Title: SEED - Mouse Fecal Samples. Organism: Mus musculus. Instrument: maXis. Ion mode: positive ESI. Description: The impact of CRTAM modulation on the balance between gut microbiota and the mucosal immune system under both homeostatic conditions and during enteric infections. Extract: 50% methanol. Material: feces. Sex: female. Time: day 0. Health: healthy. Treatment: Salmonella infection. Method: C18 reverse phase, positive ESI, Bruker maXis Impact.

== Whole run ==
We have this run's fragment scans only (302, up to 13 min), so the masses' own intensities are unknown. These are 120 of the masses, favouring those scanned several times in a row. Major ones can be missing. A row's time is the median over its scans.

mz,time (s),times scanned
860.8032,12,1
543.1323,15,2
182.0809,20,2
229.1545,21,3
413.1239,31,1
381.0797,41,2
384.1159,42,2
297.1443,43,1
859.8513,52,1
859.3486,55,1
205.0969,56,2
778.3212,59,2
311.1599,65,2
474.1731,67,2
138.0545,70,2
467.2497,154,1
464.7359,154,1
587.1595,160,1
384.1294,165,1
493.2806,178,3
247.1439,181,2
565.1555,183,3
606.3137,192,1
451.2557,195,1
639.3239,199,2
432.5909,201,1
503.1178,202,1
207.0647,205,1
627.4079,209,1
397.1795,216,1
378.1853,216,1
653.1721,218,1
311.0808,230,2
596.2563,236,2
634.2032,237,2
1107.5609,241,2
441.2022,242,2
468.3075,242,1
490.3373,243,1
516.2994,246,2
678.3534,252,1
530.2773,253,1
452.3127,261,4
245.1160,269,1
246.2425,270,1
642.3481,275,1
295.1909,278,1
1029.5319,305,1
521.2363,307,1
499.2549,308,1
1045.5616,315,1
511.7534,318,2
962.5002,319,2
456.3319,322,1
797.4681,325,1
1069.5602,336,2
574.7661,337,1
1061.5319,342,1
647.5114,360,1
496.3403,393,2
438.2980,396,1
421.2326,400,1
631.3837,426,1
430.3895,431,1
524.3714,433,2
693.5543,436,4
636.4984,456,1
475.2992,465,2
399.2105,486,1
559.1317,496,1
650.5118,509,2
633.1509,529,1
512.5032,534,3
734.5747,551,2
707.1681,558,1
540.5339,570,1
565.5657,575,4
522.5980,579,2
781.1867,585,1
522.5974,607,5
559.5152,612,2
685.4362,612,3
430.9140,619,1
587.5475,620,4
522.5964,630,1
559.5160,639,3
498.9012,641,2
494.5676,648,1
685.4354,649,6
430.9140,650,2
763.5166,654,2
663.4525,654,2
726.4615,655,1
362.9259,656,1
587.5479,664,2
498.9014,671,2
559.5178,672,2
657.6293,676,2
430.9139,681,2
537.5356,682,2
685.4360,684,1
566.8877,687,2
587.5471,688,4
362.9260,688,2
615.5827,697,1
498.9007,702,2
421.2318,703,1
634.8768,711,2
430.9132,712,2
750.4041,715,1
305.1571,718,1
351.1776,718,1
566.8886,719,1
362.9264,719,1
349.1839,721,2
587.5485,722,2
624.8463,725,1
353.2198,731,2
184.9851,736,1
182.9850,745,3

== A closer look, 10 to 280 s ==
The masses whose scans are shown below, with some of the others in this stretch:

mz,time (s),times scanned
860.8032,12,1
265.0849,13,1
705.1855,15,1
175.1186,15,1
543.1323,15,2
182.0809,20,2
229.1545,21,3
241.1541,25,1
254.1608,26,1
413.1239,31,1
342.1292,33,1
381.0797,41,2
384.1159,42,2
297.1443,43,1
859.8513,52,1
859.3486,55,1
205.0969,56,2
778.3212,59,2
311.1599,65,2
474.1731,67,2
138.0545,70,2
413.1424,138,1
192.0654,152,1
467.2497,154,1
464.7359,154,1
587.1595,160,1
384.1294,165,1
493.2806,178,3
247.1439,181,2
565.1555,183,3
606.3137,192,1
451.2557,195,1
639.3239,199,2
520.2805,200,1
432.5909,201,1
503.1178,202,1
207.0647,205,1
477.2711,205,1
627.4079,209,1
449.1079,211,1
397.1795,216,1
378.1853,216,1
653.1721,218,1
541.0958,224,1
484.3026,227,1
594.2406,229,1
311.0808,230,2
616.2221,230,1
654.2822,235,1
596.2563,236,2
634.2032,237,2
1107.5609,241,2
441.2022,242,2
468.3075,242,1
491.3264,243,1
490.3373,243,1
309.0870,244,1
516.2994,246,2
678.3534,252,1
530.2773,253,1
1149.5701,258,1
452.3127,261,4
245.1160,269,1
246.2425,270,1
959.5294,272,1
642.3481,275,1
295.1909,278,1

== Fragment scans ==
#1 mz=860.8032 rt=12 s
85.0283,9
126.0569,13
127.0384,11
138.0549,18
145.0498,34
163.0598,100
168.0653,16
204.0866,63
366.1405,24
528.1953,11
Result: Small ions: 168.0653 C8H10NO3+, 138.0549 C7H8NO2+, 85.0283 C4H5O2+. No confident formula. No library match.

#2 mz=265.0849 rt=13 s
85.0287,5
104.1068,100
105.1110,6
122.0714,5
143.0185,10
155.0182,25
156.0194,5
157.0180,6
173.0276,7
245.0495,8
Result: Small ions: 104.1068 C5H14NO+. Possible markers: 104.1068 (choline). Ranked ion formulas (unconfirmed): C9H17N2O5S+, score 0.18. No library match.

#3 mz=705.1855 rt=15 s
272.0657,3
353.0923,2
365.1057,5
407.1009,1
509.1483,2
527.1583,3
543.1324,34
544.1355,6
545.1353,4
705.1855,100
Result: Neutral losses: C6H10O5 to 543.1324. Ranked ion formulas (unconfirmed): C27H38NaO20+, score 0.10. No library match.

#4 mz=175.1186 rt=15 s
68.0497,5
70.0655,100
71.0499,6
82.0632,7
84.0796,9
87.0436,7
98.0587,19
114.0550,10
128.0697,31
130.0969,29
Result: C6H15N4O2+; most likely C6H14N4O2 as [M+H]+. No structure assigned.
Structure candidates for C6H14N4O2 [M+H]+, most likely first:
Arginine, NC(N)=NCCCC(N)C(=O)O 0.28
other 0.72
Peak formulas, by exact mass:
m/z 68.0497 C4H6N+
m/z 70.0655 C4H8N+
m/z 71.0499 C4H7O+
m/z 84.0796 C5H10N+ loss of CH5N3O2
m/z 87.0436 C4H7O2+ loss of C2H8N4
m/z 114.0550 C5H8NO2+ loss of CH7N3
m/z 130.0969 C5H12N3O+ loss of CH3NO

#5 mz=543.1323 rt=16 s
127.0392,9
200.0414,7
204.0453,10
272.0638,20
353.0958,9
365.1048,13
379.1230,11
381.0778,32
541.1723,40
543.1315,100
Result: C21H28NaO15+; most likely C21H28O15 as [M+Na]+. No structure assigned. A better scan would help confirm this.
Peak formulas, by exact mass:
m/z 127.0392 C6H7O3+
m/z 272.0638 C13H13NaO5+•
m/z 379.1230 C15H23O11+
m/z 381.0778 C15H18NaO10+
m/z 543.1315 precursor

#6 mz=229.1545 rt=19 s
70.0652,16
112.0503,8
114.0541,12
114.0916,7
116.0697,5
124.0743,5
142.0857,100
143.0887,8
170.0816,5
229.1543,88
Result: [M]+ of C11H21N2O3; best candidate, uncertain: Tmap, CC(C(=O)N1CCCC1C(=O)[O-])[N+](C)(C)C.
Structure candidates, most likely first:
Tmap, CC(C(=O)N1CCCC1C(=O)[O-])[N+](C)(C)C as [M]+ 0.67
C[N+](C)(C)CCC(=O)N1CCCC1C(=O)O as [M]+ (in silico) 0.03
other 0.30
Peak formulas, by exact mass:
m/z 70.0652 C4H8N+
m/z 114.0541 C5H8NO2+
m/z 114.0916 C6H12NO+
m/z 116.0697 C5H10NO2+
m/z 142.0857 C7H12NO2+ loss of C4H9NO
m/z 170.0816 C8H12NO3+ loss of C3H9N
m/z 229.1543 precursor

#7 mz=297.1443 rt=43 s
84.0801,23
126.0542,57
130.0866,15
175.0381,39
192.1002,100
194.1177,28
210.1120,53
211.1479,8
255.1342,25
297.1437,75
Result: C14H21N2O5+; most likely C14H20N2O5 as [M+H]+. No structure assigned. Likely class: Carboxylic acids and derivatives.
Structure candidates for C14H20N2O5 [M+H]+, most likely first:
CC(=O)NC(CCCCn1cc(O)c(=O)cc1C)C(=O)O (in silico) 0.09
CC(=O)NC(CCCCn1ccc(=O)c(O)c1C)C(=O)O (in silico) 0.05
other 0.86
Peak formulas, by exact mass:
m/z 84.0801 C5H10N+
m/z 126.0542 C6H8NO2+
m/z 130.0866 C6H12NO2+
m/z 194.1177 C11H16NO2+
m/z 210.1120 C11H16NO3+ loss of C3H5NO2
m/z 255.1342 C12H19N2O4+ loss of C2H2O
m/z 297.1437 precursor

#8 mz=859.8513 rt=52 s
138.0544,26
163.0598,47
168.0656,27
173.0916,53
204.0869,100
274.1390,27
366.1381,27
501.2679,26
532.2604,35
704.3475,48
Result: Small ions: 173.0916 C7H13N2O3+, 168.0656 C8H10NO3+. No confident formula. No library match.

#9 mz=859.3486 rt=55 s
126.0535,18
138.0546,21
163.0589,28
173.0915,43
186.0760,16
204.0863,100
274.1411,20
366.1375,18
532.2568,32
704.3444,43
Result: Small ions: 173.0915 C7H13N2O3+, 138.0546 C7H8NO2+. No confident formula. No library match.

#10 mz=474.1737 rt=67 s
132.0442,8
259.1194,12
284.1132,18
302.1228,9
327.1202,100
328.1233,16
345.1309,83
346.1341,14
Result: Likely Folinic acid, Nc1nc(=O)c2c([nH]1)NCC(CNc1ccc(C(=O)NC(CCC(=O)O)C(=O)O)cc1)N2C=O (C20H23N7O7, [M+H]+). Likely class: Carboxylic acids and derivatives.
Structure candidates for C20H23N7O7 [M+H]+, most likely first:
Folinic acid, Nc1nc(=O)c2c([nH]1)NCC(CNc1ccc(C(=O)NC(CCC(=O)O)C(=O)O)cc1)N2C=O 0.75
CN1C(=O)c2nc(N)nc(=O)n2CC1CNc1ccc(C(=O)NC(CCC(=O)O)C(=O)O)cc1 0.05
10-Formyltetrahydrofolate, Nc1nc2c(c(=O)[nH]1)NC(CN(C=O)c1ccc(C(=O)NC(CCC(=O)O)C(=O)O)cc1)CN2 0.03
other 0.17
Peak formulas, by exact mass:
m/z 132.0442 C8H6NO+

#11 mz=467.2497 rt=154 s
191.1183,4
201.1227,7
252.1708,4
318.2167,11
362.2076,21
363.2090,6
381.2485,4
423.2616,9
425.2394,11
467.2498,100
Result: Ion formula probably C22H35N4O7+.
Structure candidates for C22H34N4O7 [M+H]+, most likely first:
CC(=O)NC(CCCCN=c1ccn(CCCCC(NC(C)=O)C(=O)O)c(C)c1O)C(=O)O 0.23
other 0.77
Peak formulas, by exact mass:
m/z 191.1183 C11H15N2O+
m/z 201.1227 C9H17N2O3+
m/z 252.1708 C13H22N3O2+
m/z 318.2167 C18H28N3O2+
m/z 381.2485 C19H33N4O4+ loss of C3H2O3
m/z 425.2394 C20H33N4O6+ loss of C2H2O
m/z 467.2498 precursor

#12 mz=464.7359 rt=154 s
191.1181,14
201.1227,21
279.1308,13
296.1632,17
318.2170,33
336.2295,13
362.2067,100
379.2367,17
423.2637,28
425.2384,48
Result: No confident formula. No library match.

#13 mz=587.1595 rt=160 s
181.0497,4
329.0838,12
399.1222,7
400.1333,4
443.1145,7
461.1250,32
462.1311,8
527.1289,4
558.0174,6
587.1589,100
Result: [M+Na]+ of C23H32O16; a weak lead is Cc1occc(=O)c1OC1OC(COC(=O)CC(C)(O)CC(=O)O)C(O)C(O)C1OC1OCC(O)(CO)C1O or something close to it. Likely class: Saccharolipids.
Peak formulas, by exact mass:
m/z 181.0497 C9H9O4+
m/z 329.0838 C12H18NaO9+
m/z 443.1145 C17H24NaO12+
m/z 461.1250 C17H26NaO13+
m/z 587.1589 precursor

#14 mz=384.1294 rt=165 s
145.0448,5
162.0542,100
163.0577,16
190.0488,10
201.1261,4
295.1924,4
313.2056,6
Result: C17H22NO9+; most likely C17H21NO9 as [M+H]+. No structure assigned.
Peak formulas, by exact mass:
m/z 162.0542 C9H8NO2+
m/z 190.0488 C10H8NO3+
m/z 201.1261 C14H17O+

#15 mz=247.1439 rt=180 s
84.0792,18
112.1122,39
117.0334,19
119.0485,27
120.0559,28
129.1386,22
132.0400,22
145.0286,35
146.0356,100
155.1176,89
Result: Ranked ion formulas (unconfirmed): C14H19N2O2+, score 0.74. Under C14H19N2O2+: assigned product ions: 155.1176 C8H15N2O+, 145.0286 C9H5O2+, 119.0485 C8H7O+, 117.0334 C8H5O+, 112.1122 C7H14N+. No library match.

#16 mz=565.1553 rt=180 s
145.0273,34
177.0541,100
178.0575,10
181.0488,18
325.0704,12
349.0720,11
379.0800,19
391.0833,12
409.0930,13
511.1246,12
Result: C26H29O14+; most likely C26H28O14 as [M+H]+. No structure assigned.
Peak formulas, by exact mass:
m/z 145.0273 C9H5O2+
m/z 177.0541 C10H9O3+
m/z 181.0488 C9H9O4+
m/z 325.0704 C18H13O6+
m/z 511.1246 C26H23O11+ loss of 3 H2O

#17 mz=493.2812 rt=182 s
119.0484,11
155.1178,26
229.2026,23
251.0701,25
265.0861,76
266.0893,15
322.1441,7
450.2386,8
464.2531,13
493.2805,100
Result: [M+H]+ of C28H36N4O4; a weak lead is O=C1C2c3cc(ccc3OC2c2ccc(O)cc2)C2CC(O)=NCCCN1CCCCNCCCN2 or something close to it. Likely class: 2-arylbenzofuran flavonoids.
Structure candidates for C28H36N4O4 [M+H]+, most likely first:
O=C1C2c3cc(ccc3OC2c2ccc(O)cc2)C2CC(O)=NCCCN1CCCCNCCCN2 0.35
O=C1CC2NCCCNCCCCN(CCCN1)C(=O)C=Cc1ccc(O)c(c1)Oc1ccc2cc1 0.12
O=C1CC2NCCCNCCCCN(CCCN1)C(=O)C1c3c(cccc32)OC1c1ccc(O)cc1 0.11
O=C1CC2NCCCCNCCCN(CCCN1)C(=O)C1c3cc2ccc3OC1c1ccc(O)cc1 0.06
other 0.36
Peak formulas, by exact mass:
m/z 119.0484 C8H7O+
m/z 155.1178 C8H15N2O+
m/z 229.2026 C11H25N4O+
m/z 251.0701 C16H11O3+
m/z 265.0861 C17H13O3+
m/z 322.1441 C20H20NO3+
m/z 450.2386 C26H32N3O4+ loss of C2H5N
m/z 464.2531 C27H34N3O4+ loss of CH3N
m/z 493.2805 precursor

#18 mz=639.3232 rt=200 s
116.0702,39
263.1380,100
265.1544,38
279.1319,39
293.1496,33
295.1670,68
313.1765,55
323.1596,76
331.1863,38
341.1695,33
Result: Ion formula probably C30H47N4O11+.
Structure candidates for C30H46N4O11 [M+H]+, most likely first:
CC(C)CC(NC(=O)C(NCC(=O)C(O)C(O)C(O)CO)C(C)O)C(=O)NC(Cc1ccccc1)C(=O)N1CCCC1C(=O)O (in silico) 0.14
other 0.86
Peak formulas, by exact mass:
m/z 116.0702 C5H10NO2+
m/z 263.1380 C14H19N2O3+
m/z 265.1544 C14H21N2O3+
m/z 279.1319 C14H19N2O4+
m/z 293.1496 C15H21N2O4+
m/z 313.1765 C15H25N2O5+
m/z 323.1596 C16H23N2O5+
m/z 331.1863 C15H27N2O6+
m/z 341.1695 C16H25N2O6+

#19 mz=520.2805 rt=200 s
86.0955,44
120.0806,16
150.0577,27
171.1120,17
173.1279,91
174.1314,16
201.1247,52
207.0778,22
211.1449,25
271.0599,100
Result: Small ions: 120.0806 C8H10N+, 86.0955 C5H12N+. Possible markers: 120.0806 (phenylalanine immonium), 86.0955 (leucine or isoleucine immonium). No confident formula. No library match.

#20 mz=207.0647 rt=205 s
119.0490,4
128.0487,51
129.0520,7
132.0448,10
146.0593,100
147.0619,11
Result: Probably not a sample metabolite as such: calcium adduct ion, CaC5H15N2O4+.

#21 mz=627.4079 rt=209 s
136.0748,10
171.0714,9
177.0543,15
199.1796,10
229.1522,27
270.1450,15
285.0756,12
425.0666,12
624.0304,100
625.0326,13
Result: The ion is C30H55N6O8+. A better scan would help confirm this. Much of the strong signal is not assigned to this ion.

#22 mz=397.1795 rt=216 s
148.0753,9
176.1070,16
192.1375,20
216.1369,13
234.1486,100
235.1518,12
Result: Ion formula probably C19H29N2O5S+.
Peak formulas, by exact mass:
m/z 148.0753 C9H10NO+
m/z 176.1070 C11H14NO+
m/z 192.1375 C12H18NO+
m/z 216.1369 C14H18NO+
m/z 234.1486 C14H20NO2+

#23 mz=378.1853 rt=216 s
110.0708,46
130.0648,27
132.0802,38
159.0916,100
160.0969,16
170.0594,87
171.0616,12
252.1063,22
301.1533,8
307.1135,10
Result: Small ions: 159.0916 C10H11N2+, 132.0802 C9H10N+, 130.0648 C9H8N+, 110.0708 C5H8N3+. Possible markers: 159.0916 (tryptophan immonium), 130.0648 (indole methylene), 110.0708 (histidine immonium). No confident formula. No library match.

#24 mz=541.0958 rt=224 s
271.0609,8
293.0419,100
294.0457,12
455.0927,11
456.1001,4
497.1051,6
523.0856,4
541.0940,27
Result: Likely Malonylgenistin, O=C(O)CC(=O)OCC1OC(Oc2cc(O)c3c(=O)c(-c4ccc(O)cc4)coc3c2)C(O)C(O)C1O or a close isomer (C24H22O13, [M+Na]+).
Structure candidates for C24H22O13 [M+Na]+, most likely first:
Malonylgenistin, O=C(O)CC(=O)OCC1OC(Oc2cc(O)c3c(=O)c(-c4ccc(O)cc4)coc3c2)C(O)C(O)C1O 0.23
O=C(O)CC(=O)OCC1OC(Oc2cc(O)c3c(=O)cc(-c4ccc(O)cc4)oc3c2)C(O)C(O)C1O 0.16
other 0.61
Peak formulas, by exact mass:
m/z 293.0419 C15H10NaO5+
m/z 455.0927 C21H20NaO10+ loss of C3H2O3
m/z 497.1051 C23H22NaO11+ loss of CO2
m/z 523.0856 C24H20NaO12+ loss of H2O
m/z 541.0940 precursor

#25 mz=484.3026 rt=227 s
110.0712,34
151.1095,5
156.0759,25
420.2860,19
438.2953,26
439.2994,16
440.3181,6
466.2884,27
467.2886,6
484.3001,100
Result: Ion formula probably C24H42N3O7+. A better scan would help confirm this.
Peak formulas, by exact mass:
m/z 110.0712 C5H8N3+
m/z 151.1095 C8H13N3+•
m/z 156.0759 C6H10N3O2+
m/z 420.2860 C23H38N3O4+ loss of CH2O2 + H2O
m/z 438.2953 C23H40N3O5+ loss of CH2O2
m/z 466.2884 C24H40N3O6+ loss of H2O
m/z 484.3001 precursor

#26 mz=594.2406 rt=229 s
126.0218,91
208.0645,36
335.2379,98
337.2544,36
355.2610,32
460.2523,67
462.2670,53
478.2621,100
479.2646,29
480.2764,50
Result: C26H44NO10S2+; most likely C26H43NO10S2 as [M+H]+. No structure assigned. Likely class: Steroids and steroid derivatives.
Structure candidates for C26H43NO10S2 [M+H]+, most likely first:
CC(CCC(=O)NCCS(=O)(=O)O)C1CCC2C3C(=O)CC4CC(OS(=O)(=O)O)CCC4(C)C3CC(O)C12C (in silico) 0.04
CC(CCC(=O)NCCS(=O)(=O)O)C1CCC2C3C(OS(=O)(=O)O)CC4CC(=O)CCC4(C)C3CC(O)C12C (in silico) 0.03
CC(CCC(=O)NCCS(=O)(=O)O)C1CCC2C3C(O)CC4CC(=O)CCC4(C)C3CC(OS(=O)(=O)O)C12C (in silico) 0.03
other 0.90
Peak formulas, by exact mass:
m/z 126.0218 C2H8NO3S+
m/z 335.2379 C21H35OS+
m/z 337.2544 C21H37OS+
m/z 355.2610 C24H35O2+
m/z 480.2764 C22H42NO10+

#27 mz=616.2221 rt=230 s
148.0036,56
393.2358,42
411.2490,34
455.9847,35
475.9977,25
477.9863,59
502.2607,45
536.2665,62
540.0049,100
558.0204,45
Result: Comes out with scan 26, and together they fit one molecule, C26H43NO10S2, as [M+H]+ there and [M+Na]+ here. That would make the ion C26H43NNaO10S2+.

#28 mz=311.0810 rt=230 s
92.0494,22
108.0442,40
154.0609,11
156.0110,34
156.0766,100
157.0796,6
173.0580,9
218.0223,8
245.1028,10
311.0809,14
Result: Likely Sulfadimethoxine, COc1cc(NS(=O)(=O)c2ccc(N)cc2)nc(OC)n1 (C12H14N4O4S, [M+H]+). Likely class: Benzene and substituted derivatives.
Structure candidates for C12H14N4O4S [M+H]+, most likely first:
Sulfadimethoxine, COc1cc(NS(=O)(=O)c2ccc(N)cc2)nc(OC)n1 0.79
sulphamoprine, COc1cc(OC)nc(NS(=O)(=O)c2ccc(N)cc2)n1 0.09
Sulfadoxine, COc1ncnc(NS(=O)(=O)c2ccc(N)cc2)c1OC 0.05
other 0.07
Peak formulas, by exact mass:
m/z 92.0494 C6H6N+ from *c1ccc(N)cc1
m/z 108.0442 C6H6NO+
m/z 154.0609 C6H8N3O2+ from *Nc1cc(OC)nc(OC)n1
m/z 156.0110 C6H6NO2S+ from *S(=O)(=O)c1ccc(N)cc1
m/z 156.0766 C6H10N3O2+ from *Nc1cc(OC)nc(OC)n1
m/z 218.0223 C6H8N3O4S+ from *S(=O)(=O)Nc1cc(OC)nc(OC)n1
m/z 245.1028 C12H13N4O2+ loss of H2O2S
m/z 311.0809 precursor

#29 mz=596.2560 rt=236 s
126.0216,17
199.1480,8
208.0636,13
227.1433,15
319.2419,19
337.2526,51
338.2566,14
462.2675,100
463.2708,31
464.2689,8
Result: [M+H]+ of C26H45NO10S2; a weak lead is 3-Sulfocholyltaurine, CC(CCC(=O)NCCS(=O)(=O)O)C1CCC2C3C(O)CC4CC(OS(=O)(=O)O)CCC4(C)C3CC(O)C12C or something close to it. Likely class: Steroids and steroid derivatives.
Structure candidates for C26H45NO10S2 [M+H]+, most likely first:
3-Sulfocholyltaurine, CC(CCC(=O)NCCS(=O)(=O)O)C1CCC2C3C(O)CC4CC(OS(=O)(=O)O)CCC4(C)C3CC(O)C12C 0.40
CC(CCC(=O)NCCS(=O)(=O)O)C1CCC2C3C(OS(=O)(=O)O)CC4CC(O)CCC4(C)C3CC(O)C12C 0.13
CC(CCC(=O)NCCS(=O)(=O)O)C1CCC2C3C(OS(=O)(=O)O)C(O)C4CC(O)CCC4(C)C3CCC12C 0.06
other 0.41
Peak formulas, by exact mass:
m/z 126.0216 C2H8NO3S+
m/z 199.1480 C15H19+
m/z 208.0636 C7H14NO4S+
m/z 227.1433 C16H19O+
m/z 319.2419 C24H31+
m/z 337.2526 C24H33O+

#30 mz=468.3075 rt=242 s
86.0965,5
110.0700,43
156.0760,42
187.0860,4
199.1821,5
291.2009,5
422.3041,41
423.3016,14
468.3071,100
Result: C24H42N3O6+; most likely C24H41N3O6 as [M+H]+. No structure assigned. A better scan would help confirm this.
Peak formulas, by exact mass:
m/z 86.0965 C5H12N+
m/z 110.0700 C5H8N3+
m/z 156.0760 C6H10N3O2+
m/z 187.0860 C11H11N2O+
m/z 468.3071 precursor

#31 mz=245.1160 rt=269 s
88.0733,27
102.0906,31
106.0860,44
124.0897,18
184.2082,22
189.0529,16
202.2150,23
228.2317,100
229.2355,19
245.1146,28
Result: Neutral losses: C4H8 to 189.0529. Small ions: 106.0860 C4H12NO2+. No confident formula. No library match.

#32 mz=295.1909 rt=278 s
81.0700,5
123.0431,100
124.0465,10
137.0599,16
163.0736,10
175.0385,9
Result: The ion is C17H27O4+.
Structure candidates for C17H26O4 [M+H]+, most likely first:
11-(3,4-dihydroxyphenyl)undecanoic acid, O=C(O)CCCCCCCCCCc1ccc(O)c(O)c1 0.09
octyl 3-(3,4-dihydroxyphenyl)propanoate, CCCCCCCCOC(=O)CCc1ccc(O)c(O)c1 0.04
other 0.87
Peak formulas, by exact mass:
m/z 81.0700 C6H9+
m/z 123.0431 C7H7O2+
m/z 137.0599 C8H9O2+

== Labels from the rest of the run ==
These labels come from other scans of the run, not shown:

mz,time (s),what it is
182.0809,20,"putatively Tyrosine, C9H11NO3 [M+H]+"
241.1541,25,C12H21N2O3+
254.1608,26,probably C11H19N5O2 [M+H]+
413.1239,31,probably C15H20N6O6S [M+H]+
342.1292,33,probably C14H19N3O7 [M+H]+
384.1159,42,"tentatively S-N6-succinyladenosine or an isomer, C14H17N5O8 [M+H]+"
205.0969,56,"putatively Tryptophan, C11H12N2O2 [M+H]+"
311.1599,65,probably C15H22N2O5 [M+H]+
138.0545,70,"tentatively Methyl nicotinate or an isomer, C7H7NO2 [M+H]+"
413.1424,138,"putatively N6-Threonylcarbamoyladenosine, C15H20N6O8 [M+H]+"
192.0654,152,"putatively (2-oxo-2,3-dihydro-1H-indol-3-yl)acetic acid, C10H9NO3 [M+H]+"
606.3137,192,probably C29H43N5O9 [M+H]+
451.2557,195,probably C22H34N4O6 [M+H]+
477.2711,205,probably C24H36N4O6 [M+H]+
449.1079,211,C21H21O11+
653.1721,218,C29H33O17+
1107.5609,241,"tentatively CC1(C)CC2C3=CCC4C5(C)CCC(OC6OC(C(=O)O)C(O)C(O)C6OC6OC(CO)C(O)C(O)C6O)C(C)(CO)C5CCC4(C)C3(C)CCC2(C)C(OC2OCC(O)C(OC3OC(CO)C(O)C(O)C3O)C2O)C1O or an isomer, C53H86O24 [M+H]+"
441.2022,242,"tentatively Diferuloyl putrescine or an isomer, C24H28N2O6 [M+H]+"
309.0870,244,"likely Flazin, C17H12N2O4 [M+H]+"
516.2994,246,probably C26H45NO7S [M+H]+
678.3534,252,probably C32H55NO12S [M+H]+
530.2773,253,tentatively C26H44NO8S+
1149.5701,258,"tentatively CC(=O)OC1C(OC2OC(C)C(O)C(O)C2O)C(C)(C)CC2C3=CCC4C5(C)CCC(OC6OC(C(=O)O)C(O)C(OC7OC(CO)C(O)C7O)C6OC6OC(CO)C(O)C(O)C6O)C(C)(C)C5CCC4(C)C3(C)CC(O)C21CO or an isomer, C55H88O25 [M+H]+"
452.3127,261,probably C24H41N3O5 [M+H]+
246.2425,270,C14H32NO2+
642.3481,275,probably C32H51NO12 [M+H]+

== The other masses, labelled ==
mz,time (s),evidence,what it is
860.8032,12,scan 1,not assigned
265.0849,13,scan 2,not assigned
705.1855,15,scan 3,not assigned
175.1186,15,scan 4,probably C6H14N4O2 [M+H]+
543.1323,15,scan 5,probably C21H28O15 [M+Na]+
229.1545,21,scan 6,"tentatively Tmap, C11H21N2O3 [M]+"
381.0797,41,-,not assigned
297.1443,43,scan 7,probably C14H20N2O5 [M+H]+
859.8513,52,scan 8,not assigned
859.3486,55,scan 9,not assigned
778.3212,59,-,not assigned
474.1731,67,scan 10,"likely Folinic acid, C20H23N7O7 [M+H]+"
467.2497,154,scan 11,tentatively C22H35N4O7+
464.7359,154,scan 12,not assigned
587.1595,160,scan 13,"tentatively Cc1occc(=O)c1OC1OC(COC(=O)CC(C)(O)CC(=O)O)C(O)C(O)C1OC1OCC(O)(CO)C1O or an isomer, C23H32O16 [M+Na]+"
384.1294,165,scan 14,probably C17H21NO9 [M+H]+
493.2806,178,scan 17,"tentatively O=C1C2c3cc(ccc3OC2c2ccc(O)cc2)C2CC(O)=NCCCN1CCCCNCCCN2 or an isomer, C28H36N4O4 [M+H]+"
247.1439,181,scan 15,not assigned
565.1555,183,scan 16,probably C26H28O14 [M+H]+
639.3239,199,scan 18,tentatively C30H47N4O11+
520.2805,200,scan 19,not assigned
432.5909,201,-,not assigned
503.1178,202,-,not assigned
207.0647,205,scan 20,probably a calcium adduct ion
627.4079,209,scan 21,probably C30H55N6O8+ (the spectrum may be mixed)
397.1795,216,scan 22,tentatively C19H29N2O5S+
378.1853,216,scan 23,not assigned
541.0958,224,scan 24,"likely Malonylgenistin or an isomer, C24H22O13 [M+Na]+"
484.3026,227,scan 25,tentatively C24H42N3O7+
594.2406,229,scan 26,probably C26H43NO10S2 [M+H]+
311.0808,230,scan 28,"likely Sulfadimethoxine, C12H14N4O4S [M+H]+, often an added standard"
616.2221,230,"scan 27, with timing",probably [M+Na]+ of the molecule that gives 594.2406 (C26H43NO10S2)
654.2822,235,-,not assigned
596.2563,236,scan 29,"tentatively 3-Sulfocholyltaurine or an isomer, C26H45NO10S2 [M+H]+"
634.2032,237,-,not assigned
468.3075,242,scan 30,probably C24H41N3O6 [M+H]+
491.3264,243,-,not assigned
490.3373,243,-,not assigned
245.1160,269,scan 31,not assigned
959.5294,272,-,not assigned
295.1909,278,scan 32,C17H27O4+

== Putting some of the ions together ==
- At 229 s, 2 masses probably come from one molecule, C26H43NO10S2: 594.2406 [M+H]+ and 616.2221 [M+Na]+.